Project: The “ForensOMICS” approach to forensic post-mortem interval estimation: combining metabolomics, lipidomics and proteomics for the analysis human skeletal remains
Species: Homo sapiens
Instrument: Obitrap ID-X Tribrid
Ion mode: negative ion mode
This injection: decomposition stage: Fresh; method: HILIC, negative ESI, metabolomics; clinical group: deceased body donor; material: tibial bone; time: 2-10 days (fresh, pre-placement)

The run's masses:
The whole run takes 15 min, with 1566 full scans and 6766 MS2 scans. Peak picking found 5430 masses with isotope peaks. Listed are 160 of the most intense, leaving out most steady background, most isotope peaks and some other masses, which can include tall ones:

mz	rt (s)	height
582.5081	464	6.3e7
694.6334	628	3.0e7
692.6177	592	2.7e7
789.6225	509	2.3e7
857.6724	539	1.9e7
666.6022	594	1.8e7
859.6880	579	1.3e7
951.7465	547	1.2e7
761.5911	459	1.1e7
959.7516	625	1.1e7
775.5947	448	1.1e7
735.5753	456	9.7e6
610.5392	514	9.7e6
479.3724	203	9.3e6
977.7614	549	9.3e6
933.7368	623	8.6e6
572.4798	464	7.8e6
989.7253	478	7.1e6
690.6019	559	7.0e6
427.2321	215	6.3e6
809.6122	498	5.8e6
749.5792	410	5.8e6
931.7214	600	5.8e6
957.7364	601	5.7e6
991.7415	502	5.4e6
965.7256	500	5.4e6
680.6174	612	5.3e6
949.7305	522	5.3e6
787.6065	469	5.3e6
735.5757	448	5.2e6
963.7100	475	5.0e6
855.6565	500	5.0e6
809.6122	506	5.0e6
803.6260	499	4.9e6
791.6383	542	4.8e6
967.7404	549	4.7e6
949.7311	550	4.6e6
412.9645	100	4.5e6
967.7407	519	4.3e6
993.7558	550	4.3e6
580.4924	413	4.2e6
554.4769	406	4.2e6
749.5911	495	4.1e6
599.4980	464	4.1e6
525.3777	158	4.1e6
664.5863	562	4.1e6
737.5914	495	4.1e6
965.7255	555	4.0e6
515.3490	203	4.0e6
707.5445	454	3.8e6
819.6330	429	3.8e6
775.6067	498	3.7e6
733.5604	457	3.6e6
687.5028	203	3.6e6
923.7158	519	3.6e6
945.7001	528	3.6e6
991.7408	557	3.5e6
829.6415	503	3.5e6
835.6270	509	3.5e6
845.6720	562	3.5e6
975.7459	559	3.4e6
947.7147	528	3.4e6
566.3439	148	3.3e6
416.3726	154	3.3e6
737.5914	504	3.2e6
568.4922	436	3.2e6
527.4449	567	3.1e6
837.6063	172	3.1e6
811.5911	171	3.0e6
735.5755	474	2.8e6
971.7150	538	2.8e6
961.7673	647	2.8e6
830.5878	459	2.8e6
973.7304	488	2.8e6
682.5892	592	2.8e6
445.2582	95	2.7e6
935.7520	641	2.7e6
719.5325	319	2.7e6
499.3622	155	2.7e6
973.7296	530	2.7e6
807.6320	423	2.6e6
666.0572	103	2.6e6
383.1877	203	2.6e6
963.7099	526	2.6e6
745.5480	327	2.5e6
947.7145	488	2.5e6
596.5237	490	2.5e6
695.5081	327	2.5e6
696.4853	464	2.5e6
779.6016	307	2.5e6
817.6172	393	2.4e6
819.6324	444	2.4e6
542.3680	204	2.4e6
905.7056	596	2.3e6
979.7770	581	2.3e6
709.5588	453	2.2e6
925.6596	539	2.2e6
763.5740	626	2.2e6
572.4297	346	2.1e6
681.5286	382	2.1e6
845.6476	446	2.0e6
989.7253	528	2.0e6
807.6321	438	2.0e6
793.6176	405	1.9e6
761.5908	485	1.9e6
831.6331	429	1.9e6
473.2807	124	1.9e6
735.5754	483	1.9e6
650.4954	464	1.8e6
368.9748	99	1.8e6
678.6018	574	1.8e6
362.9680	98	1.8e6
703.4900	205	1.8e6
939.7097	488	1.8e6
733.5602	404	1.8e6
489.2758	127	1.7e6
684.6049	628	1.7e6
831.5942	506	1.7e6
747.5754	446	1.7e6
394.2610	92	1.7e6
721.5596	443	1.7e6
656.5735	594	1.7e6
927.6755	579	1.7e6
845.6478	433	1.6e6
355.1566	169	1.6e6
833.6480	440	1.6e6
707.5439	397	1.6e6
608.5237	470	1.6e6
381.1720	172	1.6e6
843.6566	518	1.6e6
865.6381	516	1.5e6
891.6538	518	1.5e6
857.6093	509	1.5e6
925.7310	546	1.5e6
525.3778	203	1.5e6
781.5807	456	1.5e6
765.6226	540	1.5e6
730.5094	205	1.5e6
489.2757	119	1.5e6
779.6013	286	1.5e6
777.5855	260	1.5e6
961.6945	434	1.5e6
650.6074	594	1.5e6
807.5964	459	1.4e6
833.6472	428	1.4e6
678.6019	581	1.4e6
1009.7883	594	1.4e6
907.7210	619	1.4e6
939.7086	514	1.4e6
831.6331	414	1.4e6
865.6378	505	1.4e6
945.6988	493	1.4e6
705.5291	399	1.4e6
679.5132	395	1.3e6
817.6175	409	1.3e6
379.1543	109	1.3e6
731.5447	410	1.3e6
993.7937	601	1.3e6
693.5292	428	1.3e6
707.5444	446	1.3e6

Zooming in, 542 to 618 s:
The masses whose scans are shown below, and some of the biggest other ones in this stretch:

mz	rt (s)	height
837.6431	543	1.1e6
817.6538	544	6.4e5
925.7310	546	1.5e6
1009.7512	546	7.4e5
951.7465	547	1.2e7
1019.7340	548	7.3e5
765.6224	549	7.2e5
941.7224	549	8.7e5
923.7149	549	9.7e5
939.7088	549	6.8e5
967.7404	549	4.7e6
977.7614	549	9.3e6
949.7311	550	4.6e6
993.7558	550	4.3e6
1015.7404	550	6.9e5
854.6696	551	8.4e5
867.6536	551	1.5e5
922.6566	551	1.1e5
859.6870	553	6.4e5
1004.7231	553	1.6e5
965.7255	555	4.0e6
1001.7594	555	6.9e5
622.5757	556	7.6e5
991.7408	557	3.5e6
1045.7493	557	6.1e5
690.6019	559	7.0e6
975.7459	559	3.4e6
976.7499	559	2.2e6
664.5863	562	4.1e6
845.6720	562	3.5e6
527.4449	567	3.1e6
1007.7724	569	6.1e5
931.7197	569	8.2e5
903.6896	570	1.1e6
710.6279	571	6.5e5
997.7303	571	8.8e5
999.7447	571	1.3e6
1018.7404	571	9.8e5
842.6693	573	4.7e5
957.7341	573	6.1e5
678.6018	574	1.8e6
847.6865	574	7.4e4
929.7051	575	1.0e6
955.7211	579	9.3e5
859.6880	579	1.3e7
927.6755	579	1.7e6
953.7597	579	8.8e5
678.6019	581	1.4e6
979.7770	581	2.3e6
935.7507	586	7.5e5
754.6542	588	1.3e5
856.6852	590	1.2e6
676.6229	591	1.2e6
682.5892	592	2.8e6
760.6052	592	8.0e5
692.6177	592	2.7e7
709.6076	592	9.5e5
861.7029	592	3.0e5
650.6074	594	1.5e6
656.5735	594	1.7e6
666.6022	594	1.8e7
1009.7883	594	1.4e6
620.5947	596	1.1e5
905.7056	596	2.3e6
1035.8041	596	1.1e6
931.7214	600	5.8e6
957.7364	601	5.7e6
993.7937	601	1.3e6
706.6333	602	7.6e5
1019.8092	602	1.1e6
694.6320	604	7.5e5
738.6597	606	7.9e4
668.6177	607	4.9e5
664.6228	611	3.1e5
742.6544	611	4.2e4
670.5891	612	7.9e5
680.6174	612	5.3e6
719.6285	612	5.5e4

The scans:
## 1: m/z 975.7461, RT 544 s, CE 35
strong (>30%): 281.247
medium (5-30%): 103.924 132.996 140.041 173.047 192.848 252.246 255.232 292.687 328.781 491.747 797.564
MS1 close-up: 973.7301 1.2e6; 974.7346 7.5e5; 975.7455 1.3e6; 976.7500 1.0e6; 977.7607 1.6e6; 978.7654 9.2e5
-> Ion formula probably C58H101O11-. The selected precursor is its M+2 isotope peak.

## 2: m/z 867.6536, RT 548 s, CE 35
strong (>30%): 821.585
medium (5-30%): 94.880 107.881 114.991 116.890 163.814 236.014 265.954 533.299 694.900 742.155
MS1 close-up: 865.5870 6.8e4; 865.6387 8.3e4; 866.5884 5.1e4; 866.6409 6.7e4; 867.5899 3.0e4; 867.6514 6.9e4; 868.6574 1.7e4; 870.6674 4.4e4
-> Ion formula probably C47H93N2NaO8P-. This ion alone may not settle the call. Estimated probability 0.79.

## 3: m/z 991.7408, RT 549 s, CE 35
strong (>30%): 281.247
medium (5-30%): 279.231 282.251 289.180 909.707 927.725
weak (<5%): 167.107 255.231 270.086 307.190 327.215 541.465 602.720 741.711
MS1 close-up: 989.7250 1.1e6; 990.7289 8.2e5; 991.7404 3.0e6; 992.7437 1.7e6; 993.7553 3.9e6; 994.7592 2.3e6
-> Ion formula probably C58H103O12-. This ion alone may not settle the call. Estimated probability 0.56.
Fragment ions:
m/z 255.231 C16H31O2-
m/z 279.231 C18H31O2-
m/z 281.247 C18H33O2-
m/z 289.180 C18H25O3-
m/z 307.190 C18H27O4-
m/z 741.711 C50H93O3-
m/z 927.725 C57H99O9- (loss of CH2O2 + H2O)

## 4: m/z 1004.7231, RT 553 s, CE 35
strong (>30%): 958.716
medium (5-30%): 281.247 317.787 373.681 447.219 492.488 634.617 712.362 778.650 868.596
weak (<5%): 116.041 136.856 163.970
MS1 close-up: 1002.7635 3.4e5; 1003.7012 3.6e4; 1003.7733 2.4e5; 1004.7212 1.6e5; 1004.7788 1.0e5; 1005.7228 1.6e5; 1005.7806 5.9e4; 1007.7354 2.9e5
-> The ion is C54H102NO15-. Estimated probability 0.96.
Fragment ions:
m/z 281.247 C18H33O2-
m/z 634.617 C41H80NO3-
m/z 778.650 C47H88NO7-
m/z 868.596 C44H86NO15-
m/z 958.716 C53H100NO13- (loss of CH2O2)

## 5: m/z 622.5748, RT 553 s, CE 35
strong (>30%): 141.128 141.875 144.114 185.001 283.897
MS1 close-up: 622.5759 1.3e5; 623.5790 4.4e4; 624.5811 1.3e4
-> Ion formula probably C39H76NO4-. This scan alone may not settle the call. Some main peaks are unassigned, so the spectrum may be mixed.

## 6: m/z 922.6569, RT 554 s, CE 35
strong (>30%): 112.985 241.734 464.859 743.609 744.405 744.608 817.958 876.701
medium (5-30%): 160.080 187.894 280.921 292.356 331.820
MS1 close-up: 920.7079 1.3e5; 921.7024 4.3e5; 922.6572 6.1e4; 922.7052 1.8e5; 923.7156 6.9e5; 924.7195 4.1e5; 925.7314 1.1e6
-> Ion formula probably C52H93NO10P-. This scan alone may not settle the call. Some main peaks are unassigned, so the spectrum may be mixed. The spectrum may be mixed.

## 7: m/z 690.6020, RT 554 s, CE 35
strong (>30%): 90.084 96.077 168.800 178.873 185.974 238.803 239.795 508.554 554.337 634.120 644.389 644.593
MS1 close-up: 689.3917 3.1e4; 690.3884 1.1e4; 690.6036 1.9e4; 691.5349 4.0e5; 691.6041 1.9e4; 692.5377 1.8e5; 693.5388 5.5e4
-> The ion is C43H80NO5-. This scan alone may not settle the call. Some main peaks are unassigned, so the spectrum may be mixed.

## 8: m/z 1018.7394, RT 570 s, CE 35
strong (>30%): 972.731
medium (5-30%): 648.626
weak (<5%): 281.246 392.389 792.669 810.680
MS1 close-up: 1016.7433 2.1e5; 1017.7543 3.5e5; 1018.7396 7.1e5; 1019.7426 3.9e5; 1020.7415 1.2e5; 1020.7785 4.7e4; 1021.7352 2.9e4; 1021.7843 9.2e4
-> The ion is C55H104NO15-. Estimated probability 0.99.
Fragment ions:
m/z 648.626 C42H82NO3-
m/z 972.731 C54H102NO13- (loss of CH2O2)

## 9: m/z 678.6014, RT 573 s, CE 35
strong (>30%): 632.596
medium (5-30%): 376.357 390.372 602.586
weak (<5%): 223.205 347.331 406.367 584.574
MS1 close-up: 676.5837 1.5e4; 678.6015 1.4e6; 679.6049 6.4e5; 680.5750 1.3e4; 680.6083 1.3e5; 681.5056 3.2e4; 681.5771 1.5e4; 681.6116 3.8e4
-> The ion is C42H80NO5-. Estimated probability 1.00.
Fragment ions:
m/z 376.357 C25H46NO-
m/z 390.372 C26H48NO-
m/z 602.586 C40H76NO2- (loss of C2H4O3)
m/z 632.596 C41H78NO3- (loss of CH2O2)

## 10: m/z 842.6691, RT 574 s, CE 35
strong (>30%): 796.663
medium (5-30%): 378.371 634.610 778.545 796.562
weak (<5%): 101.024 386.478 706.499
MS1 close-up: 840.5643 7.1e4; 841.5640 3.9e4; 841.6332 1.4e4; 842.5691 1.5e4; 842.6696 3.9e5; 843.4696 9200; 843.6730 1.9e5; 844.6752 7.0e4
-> The ion is C48H92NO10-. Estimated probability 0.99.
Fragment ions:
m/z 378.371 C25H48NO-
m/z 634.610 C41H80NO3-
m/z 796.663 C47H90NO8- (loss of CH2O2)

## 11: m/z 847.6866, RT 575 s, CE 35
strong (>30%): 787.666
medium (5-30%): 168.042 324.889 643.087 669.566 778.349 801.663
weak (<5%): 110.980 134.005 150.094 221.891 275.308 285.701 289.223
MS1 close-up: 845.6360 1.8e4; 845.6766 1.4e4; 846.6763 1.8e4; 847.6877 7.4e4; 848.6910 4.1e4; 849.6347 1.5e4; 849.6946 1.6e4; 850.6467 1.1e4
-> SM 41:0;O2, C46H95N2O6P, [M+HCOO]-; sphingomyelin by its class-specific fragments. Sum composition; the individual chains are not resolved.
Fragment ions:
m/z 168.042 C4H11NO4P-
m/z 787.666 C45H92N2O6P- (loss of C2H4O2)

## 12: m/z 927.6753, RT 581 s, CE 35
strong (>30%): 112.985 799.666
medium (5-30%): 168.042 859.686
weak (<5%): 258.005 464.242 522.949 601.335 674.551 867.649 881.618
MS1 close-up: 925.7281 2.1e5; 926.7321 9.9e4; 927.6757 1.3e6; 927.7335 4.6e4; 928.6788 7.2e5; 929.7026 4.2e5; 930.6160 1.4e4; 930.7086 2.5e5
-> The ion is C49H97N2NaO10P-. This ion alone may not settle the call. Estimated probability 0.98.
Fragment ions:
m/z 112.985 C2H2NaO4-
m/z 881.618 C48H91NaO10P- (loss of CH6N2)

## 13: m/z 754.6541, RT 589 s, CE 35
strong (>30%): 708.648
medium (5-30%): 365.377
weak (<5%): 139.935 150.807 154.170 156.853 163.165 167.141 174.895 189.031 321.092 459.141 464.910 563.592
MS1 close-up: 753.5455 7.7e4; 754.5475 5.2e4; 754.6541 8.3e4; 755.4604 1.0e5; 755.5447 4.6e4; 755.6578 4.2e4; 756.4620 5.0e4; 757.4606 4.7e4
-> The ion is C45H88NO7-. Estimated probability 1.00. Class: Sphingolipids.
Fragment ions:
m/z 365.377 C25H49O-
m/z 708.648 C44H86NO5- (loss of CH2O2)

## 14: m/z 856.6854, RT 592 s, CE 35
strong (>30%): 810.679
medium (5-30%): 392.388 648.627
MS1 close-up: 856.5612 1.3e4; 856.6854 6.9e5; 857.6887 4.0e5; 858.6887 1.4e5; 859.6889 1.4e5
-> The ion is C49H94NO10-. Estimated probability 1.00.
Fragment ions:
m/z 392.388 C26H50NO-
m/z 648.627 C42H82NO3-
m/z 810.679 C48H92NO8- (loss of CH2O2)

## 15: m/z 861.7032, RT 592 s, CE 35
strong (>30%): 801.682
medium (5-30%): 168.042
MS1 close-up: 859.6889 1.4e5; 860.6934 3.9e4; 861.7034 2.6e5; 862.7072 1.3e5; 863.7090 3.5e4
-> [M+HCOO]- of SM 42:0;O2, C47H97N2O6P (rule-based lipid annotation). Only the total of carbons and double bonds is known.
Fragment ions:
m/z 168.042 C4H11NO4P-
m/z 801.682 C46H94N2O6P- (loss of C2H4O2)

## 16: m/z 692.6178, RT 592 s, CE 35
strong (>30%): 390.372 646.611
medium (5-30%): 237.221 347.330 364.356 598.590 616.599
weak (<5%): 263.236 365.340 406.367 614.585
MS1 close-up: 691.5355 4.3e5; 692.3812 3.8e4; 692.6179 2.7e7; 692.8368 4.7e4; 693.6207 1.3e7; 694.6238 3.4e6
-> The ion is C43H82NO5-. Estimated probability 1.00.
Fragment ions:
m/z 237.221 C16H29O-
m/z 263.236 C18H31O-
m/z 347.330 C24H43O-
m/z 364.356 C24H46NO-
m/z 365.340 C24H45O2-
m/z 390.372 C26H48NO-
m/z 406.367 C26H48NO2-
m/z 598.590 C41H76NO- (loss of C2H6O4)
m/z 614.585 C41H76NO2- (loss of C2H6O3)
m/z 616.599 C41H78NO2- (loss of C2H4O3)
m/z 646.611 C42H80NO3- (loss of CH2O2)

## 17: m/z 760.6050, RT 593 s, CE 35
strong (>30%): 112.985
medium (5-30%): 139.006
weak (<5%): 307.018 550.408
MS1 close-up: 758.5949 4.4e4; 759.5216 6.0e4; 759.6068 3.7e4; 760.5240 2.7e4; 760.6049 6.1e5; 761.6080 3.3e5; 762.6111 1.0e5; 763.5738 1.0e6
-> Appears at about the same time as scan 16, and the two masses fit one molecule, C42H81NO3, as [M+HCOO]- there and [M+HCOO+HCOONa]- here. That would make the ion C44H83NNaO7-.
Fragment ions:
m/z 112.985 C2H2NaO4-

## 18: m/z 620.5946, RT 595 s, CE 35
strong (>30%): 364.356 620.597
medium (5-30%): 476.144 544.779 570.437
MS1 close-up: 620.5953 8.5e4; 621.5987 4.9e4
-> Likely the lipid Cer 40:1;O2 (C40H79NO3, [M-H]-).

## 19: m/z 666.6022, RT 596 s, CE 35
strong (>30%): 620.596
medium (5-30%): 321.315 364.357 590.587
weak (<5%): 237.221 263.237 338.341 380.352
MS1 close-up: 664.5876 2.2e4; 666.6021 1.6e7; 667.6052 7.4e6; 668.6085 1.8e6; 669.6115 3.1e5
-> Appears at about the same time as scan 18, and together they fit one molecule, C40H79NO3, as [M-H]- there and [M+HCOO]- here. So this ion is probably C41H80NO5-.
Fragment ions:
m/z 237.221 C16H29O-
m/z 321.315 C22H41O-
m/z 338.341 C22H44NO-
m/z 364.357 C24H46NO-
m/z 590.587 C39H76NO2- (loss of C2H4O3)
m/z 620.596 C40H78NO3- (loss of CH2O2)

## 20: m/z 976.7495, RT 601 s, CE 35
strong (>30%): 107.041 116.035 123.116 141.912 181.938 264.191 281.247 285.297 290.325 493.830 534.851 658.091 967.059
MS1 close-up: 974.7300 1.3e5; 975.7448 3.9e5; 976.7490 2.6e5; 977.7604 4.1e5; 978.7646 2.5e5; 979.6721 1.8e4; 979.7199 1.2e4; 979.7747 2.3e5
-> Ion formula probably C65H99O6-. The selected precursor is its M+1 isotope peak.

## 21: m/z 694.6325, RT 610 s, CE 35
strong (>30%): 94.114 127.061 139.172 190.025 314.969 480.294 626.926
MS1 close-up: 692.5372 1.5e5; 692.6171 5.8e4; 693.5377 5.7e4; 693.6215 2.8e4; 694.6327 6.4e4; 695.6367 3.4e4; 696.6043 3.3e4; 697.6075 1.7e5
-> The ion is C43H84NO5-. This scan alone may not settle the call. Some main peaks are unassigned, so the spectrum may be mixed.

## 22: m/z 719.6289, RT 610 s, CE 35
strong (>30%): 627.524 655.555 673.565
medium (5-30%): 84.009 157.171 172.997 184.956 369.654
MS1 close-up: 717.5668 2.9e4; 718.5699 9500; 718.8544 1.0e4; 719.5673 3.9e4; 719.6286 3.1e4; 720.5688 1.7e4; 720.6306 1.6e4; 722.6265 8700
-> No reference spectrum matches. Formula: undetermined. The spectrum may be mixed.

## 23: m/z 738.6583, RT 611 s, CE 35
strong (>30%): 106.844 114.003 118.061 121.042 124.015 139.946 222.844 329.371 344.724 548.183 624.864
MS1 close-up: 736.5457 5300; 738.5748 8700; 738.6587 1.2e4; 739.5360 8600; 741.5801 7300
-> Ion formula probably C45H88NO6-. This scan alone may not settle the call. Some main peaks are unassigned, so the spectrum may be mixed.

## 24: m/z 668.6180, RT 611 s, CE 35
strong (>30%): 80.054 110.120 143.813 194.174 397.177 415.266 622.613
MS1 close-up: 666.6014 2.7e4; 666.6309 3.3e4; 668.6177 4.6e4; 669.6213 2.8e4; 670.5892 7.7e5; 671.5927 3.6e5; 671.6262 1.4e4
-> Ion formula probably C41H82NO5-. Some main peaks are unassigned, so the spectrum may be mixed.

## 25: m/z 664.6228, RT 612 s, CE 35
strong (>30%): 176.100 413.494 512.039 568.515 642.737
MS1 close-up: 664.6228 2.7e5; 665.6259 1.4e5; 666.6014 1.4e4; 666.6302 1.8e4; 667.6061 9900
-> Ion formula probably C42H82NO4-. This ion alone may not settle the call. Some main peaks are unassigned, so the spectrum may be mixed.

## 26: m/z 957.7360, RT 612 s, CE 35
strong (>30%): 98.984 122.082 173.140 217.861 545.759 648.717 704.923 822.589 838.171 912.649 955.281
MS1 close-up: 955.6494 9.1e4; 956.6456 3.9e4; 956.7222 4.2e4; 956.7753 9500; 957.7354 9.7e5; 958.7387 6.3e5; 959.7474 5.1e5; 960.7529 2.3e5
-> Ion formula probably C65H97O5-. This ion alone may not settle the call. Some main peaks are unassigned, so the spectrum may be mixed.

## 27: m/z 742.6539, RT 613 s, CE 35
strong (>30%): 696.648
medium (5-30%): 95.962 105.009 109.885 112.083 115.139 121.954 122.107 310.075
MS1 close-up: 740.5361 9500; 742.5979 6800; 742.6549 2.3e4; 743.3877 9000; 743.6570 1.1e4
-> Ion formula probably C44H88NO7-. Estimated probability 0.75.
Fragment ions:
m/z 696.648 C43H86NO5- (loss of CH2O2)

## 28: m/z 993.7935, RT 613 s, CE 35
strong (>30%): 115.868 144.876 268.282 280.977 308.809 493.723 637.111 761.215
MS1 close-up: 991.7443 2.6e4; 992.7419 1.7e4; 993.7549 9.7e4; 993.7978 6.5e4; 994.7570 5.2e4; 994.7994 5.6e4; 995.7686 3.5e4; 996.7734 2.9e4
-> Ion formula probably C66H105O6-. This scan alone may not settle the call. Some main peaks are unassigned, so the spectrum may be mixed. The spectrum may be mixed.

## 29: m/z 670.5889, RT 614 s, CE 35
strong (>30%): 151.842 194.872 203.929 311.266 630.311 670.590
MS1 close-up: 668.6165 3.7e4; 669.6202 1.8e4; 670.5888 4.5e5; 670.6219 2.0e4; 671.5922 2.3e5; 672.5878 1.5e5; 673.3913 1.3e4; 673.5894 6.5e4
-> Reads as inorganic or metal-containing ion. Estimated probability 0.65.

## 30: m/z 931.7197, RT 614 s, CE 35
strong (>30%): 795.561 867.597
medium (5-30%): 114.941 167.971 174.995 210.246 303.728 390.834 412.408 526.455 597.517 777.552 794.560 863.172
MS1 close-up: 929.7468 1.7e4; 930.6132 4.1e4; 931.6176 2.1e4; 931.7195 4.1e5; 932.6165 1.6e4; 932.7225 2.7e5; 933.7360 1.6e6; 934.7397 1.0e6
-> Ion formula probably C56H99O10-. This scan alone may not settle the call. Some main peaks are unassigned, so the spectrum may be mixed.

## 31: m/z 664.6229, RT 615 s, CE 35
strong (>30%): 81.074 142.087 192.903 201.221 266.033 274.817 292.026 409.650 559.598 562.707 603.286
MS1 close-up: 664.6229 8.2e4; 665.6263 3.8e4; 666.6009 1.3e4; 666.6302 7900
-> Ion formula probably C42H82NO4-. This ion alone may not settle the call. Some main peaks are unassigned, so the spectrum may be mixed.

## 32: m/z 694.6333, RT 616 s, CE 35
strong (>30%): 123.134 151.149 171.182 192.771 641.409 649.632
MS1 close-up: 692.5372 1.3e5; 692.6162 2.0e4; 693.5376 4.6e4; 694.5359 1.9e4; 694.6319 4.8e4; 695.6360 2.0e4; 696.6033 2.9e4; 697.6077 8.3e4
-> Ion formula probably C43H84NO5-. This scan alone may not settle the call. Some main peaks are unassigned, so the spectrum may be mixed.

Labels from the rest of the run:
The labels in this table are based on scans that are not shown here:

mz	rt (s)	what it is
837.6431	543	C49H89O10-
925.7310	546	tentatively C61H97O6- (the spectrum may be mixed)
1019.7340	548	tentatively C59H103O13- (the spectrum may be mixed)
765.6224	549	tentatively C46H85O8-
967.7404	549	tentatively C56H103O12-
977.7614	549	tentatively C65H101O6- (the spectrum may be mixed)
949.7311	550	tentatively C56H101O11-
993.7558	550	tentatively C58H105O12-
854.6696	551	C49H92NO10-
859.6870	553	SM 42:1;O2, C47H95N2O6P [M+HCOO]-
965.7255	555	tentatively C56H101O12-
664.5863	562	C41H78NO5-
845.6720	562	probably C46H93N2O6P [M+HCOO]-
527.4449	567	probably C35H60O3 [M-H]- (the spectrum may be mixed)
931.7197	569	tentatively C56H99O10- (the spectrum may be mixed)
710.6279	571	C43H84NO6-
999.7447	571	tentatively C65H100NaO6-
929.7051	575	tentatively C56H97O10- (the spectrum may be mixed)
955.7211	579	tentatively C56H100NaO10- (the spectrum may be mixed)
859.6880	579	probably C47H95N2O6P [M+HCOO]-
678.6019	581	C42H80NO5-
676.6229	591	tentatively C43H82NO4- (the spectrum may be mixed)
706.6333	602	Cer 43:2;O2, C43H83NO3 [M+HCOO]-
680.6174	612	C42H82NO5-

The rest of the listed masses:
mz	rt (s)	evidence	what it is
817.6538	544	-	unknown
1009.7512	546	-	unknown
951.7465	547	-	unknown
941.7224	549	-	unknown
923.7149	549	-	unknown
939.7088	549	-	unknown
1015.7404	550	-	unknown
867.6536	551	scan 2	tentatively C47H93N2NaO8P-
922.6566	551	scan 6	tentatively C52H93NO10P- (the spectrum may be mixed)
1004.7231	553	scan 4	C54H102NO15-
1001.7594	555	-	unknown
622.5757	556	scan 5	tentatively C39H76NO4- (the spectrum may be mixed)
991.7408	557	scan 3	tentatively C58H103O12-
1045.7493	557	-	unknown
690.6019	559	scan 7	probably C43H80NO5- (the spectrum may be mixed)
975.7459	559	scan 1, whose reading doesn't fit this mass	unknown
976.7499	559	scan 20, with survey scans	probably an isotope peak of 975.7459
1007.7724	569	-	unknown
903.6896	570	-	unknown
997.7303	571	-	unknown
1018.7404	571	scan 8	C55H104NO15-
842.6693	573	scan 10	C48H92NO10-
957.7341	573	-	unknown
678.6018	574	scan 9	C42H80NO5-
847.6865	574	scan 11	SM 41:0;O2, C46H95N2O6P [M+HCOO]-
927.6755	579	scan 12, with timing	probably [M+HCOO+HCOONa]- of the molecule that gives 859.6880 (C47H95N2O6P)
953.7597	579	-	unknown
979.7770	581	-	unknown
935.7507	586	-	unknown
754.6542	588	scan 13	C45H88NO7-
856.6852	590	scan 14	C49H94NO10-
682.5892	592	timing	probably [M+Cl]- of the molecule that gives 692.6177 (C42H81NO3)
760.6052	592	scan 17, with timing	probably [M+HCOO+HCOONa]- of the molecule that gives 692.6177 (C42H81NO3)
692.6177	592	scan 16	C43H82NO5-, which with 682.5892, 709.6076 and 760.6052 fits [M+HCOO]- of C42H81NO3
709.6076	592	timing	probably [M+NO3]- of the molecule that gives 692.6177 (C42H81NO3)
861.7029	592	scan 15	SM 42:0;O2, C47H97N2O6P [M+HCOO]-
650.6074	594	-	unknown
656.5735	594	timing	probably [M+Cl]- of the molecule that gives 620.5947 (likely Cer 40:1;O2)
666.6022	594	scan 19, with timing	probably [M+HCOO]- of the molecule that gives 620.5947 (likely Cer 40:1;O2)
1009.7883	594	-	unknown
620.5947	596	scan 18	likely Cer 40:1;O2, C40H79NO3 [M-H]-
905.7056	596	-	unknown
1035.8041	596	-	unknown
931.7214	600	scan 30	tentatively C56H99O10- (the spectrum may be mixed)
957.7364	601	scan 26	tentatively C65H97O5- (the spectrum may be mixed)
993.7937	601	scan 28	tentatively C66H105O6- (the spectrum may be mixed)
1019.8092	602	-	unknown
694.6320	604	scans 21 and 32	probably C43H84NO5- (the spectrum may be mixed)
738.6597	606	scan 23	tentatively C45H88NO6- (the spectrum may be mixed)
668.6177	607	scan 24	tentatively C41H82NO5- (the spectrum may be mixed)
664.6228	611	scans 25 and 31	tentatively C42H82NO4- (the spectrum may be mixed)
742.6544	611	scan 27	tentatively C44H88NO7-
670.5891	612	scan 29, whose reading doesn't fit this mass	unknown
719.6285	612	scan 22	unknown

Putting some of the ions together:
- At 579 s, 2 masses probably come from one molecule, C47H95N2O6P: 859.6880 [M+HCOO]- and 927.6755 [M+HCOO+HCOONa]-.
- At 592 s, 4 masses probably come from one molecule, C42H81NO3: 692.6177 [M+HCOO]-, 682.5892 [M+Cl]-, 709.6076 [M+NO3]- and 760.6052 [M+HCOO+HCOONa]-.
- At 596 s, 3 masses probably come from one molecule, likely Cer 40:1;O2 (C40H79NO3): 620.5947 [M-H]-, 666.6022 [M+HCOO]- and 656.5735 [M+Cl]-.